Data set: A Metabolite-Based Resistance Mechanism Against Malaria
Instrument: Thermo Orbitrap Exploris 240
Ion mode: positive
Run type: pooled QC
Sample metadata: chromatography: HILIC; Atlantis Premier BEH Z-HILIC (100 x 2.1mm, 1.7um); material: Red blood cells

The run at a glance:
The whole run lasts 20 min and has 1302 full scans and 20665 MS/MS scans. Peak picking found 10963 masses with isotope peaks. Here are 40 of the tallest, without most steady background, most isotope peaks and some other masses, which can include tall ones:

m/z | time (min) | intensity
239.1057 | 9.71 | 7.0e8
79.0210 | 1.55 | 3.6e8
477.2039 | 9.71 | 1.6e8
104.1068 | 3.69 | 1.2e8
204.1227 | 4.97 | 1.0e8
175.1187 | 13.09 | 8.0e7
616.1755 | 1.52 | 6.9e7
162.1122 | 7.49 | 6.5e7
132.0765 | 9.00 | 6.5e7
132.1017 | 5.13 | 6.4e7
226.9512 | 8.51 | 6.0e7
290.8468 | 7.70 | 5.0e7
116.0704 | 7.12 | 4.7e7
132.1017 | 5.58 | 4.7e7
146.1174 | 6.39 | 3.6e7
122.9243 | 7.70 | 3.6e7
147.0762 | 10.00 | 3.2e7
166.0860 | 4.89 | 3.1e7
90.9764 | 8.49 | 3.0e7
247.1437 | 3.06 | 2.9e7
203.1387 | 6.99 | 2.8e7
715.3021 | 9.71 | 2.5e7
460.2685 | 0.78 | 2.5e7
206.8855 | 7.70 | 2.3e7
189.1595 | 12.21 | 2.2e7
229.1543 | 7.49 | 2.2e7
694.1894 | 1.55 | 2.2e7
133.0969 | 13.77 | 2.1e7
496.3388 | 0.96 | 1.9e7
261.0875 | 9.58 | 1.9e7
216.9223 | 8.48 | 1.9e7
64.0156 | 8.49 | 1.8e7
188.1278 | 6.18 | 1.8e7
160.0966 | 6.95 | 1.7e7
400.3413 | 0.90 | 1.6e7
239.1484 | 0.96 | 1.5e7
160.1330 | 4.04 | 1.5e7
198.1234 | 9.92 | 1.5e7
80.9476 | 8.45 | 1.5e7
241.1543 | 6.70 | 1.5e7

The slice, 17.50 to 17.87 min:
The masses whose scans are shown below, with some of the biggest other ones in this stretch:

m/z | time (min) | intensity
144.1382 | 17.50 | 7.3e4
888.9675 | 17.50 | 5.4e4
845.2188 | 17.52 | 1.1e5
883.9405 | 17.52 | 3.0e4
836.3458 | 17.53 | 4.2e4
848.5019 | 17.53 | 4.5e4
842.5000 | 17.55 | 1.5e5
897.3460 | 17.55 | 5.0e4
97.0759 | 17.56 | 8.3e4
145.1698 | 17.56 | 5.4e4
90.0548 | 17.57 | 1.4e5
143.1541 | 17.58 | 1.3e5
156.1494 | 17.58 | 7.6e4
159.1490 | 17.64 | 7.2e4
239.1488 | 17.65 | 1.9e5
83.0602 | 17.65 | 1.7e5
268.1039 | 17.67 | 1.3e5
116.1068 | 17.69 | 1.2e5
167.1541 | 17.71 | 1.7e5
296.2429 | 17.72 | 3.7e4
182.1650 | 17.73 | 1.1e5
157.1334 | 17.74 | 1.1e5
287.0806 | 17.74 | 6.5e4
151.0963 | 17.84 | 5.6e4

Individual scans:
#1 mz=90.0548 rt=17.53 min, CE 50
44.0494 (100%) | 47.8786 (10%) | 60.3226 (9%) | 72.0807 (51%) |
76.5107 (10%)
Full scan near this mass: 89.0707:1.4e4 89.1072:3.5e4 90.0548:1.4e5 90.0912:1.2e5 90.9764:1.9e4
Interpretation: Tentatively Alanine, CC(N)C(=O)O (C3H7NO2, [M+H]+). Class: Carboxylic acids and derivatives.
Peaks:
  m/z 44.0494 C2H6N+ (CH2O2 lost)
Possible structures for C3H7NO2 [M+H]+ (probability):
  0.50 Alanine, CC(N)C(=O)O
  0.13 Sarcosine, CNCC(=O)O
  0.37 other

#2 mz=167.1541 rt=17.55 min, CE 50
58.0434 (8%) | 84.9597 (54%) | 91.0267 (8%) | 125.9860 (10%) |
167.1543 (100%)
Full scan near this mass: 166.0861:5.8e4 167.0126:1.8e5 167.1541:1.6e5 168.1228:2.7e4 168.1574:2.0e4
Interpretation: Best ion formula, uncertain: C10H19N2+. The spectrum may be mixed.

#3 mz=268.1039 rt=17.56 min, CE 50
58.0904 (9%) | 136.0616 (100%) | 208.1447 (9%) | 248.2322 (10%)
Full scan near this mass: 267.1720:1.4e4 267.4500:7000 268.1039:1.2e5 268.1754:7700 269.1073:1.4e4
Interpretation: Best ion formula, uncertain: C10H14N5O4+.
Peaks:
  m/z 136.0616 C5H6N5+
Possible structures for C10H13N5O4 [M+H]+ (probability):
  0.15 2-(hydroxymethyl)-5-(2-imino-1H-purin-9-yl)oxolane-3,4-diol, N=c1nc2c(c[nH]1)ncn2C1OC(CO)C(O)C1O
  0.85 other

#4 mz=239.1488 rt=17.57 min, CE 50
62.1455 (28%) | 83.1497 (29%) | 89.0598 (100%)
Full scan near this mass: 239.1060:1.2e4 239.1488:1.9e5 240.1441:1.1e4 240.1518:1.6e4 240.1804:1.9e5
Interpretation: Composition C10H23O6+; not identified further. This scan alone may not settle the call.
Peaks:
  m/z 89.0598 C4H9O2+
Possible structures for C10H22O6 [M+H]+ (probability):
  0.36 pentaethylene glycol, OCCOCCOCCOCCOCCO
  0.64 other

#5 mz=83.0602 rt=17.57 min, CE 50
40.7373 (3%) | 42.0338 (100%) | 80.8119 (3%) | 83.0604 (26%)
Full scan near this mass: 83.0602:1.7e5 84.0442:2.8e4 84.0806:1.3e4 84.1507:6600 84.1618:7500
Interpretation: Composition C4H7N2+; not identified further. This scan alone may not settle the call.
Peaks:
  m/z 83.0604 precursor
  m/z 42.0338 C2H4N+ (C2H3N lost)

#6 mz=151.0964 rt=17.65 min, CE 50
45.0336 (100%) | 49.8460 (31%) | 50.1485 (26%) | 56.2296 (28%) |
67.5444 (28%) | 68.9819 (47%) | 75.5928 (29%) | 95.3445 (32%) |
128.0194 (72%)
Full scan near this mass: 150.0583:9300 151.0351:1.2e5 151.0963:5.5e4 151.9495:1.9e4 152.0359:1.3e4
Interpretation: Tentatively Triethylene glycol, OCCOCCOCCO (C6H14O4, [M+H]+). Much of the strong signal is not assigned to this ion. The spectrum may be mixed.

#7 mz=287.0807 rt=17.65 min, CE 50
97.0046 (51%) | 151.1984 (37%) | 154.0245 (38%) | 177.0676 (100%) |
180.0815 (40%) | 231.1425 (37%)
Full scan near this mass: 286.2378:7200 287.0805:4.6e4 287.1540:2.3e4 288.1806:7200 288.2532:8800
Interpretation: Best ion formula, uncertain: C9H21O6P2+. This scan alone may not settle the call.

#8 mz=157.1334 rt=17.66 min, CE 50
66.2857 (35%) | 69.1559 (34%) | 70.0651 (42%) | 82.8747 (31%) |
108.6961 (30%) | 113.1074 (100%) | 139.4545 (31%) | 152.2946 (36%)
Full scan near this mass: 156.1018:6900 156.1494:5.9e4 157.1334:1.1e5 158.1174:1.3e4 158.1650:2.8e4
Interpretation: C8H17N2O+; most likely C8H16N2O as [M+H]+. No structure assigned. Much of the strong signal is not assigned to this ion.

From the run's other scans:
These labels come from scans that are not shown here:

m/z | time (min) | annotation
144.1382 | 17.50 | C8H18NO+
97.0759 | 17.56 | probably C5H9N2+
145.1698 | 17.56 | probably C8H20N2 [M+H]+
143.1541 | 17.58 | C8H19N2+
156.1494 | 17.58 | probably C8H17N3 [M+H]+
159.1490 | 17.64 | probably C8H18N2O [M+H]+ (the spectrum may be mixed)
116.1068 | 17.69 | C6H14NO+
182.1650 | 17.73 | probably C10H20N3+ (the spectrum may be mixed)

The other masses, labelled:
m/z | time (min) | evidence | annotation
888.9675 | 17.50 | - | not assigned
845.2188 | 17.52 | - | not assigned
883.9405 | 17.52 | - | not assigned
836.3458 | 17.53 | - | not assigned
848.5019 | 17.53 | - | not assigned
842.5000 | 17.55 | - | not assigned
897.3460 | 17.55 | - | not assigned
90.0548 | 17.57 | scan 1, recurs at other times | tentatively Alanine, C3H7NO2 [M+H]+ (perhaps background, or a peak's tail)
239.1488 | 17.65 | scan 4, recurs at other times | probably C10H23O6+ (perhaps background, or a peak's tail)
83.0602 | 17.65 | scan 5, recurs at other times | probably C4H7N2+ (perhaps background, or a peak's tail)
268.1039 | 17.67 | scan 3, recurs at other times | tentatively C10H14N5O4+ (perhaps background, or a peak's tail)
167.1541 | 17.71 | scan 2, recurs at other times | tentatively C10H19N2+ (the spectrum may be mixed) (perhaps background, or a peak's tail)
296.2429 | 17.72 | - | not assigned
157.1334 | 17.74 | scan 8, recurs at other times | probably C8H16N2O [M+H]+ (the spectrum may be mixed) (perhaps background, or a peak's tail)
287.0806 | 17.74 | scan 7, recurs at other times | tentatively C9H21O6P2+ (perhaps background, or a peak's tail)
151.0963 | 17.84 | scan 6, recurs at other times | tentatively Triethylene glycol, C6H14O4 [M+H]+ (the spectrum may be mixed), usually a lab contaminant (perhaps background, or a peak's tail)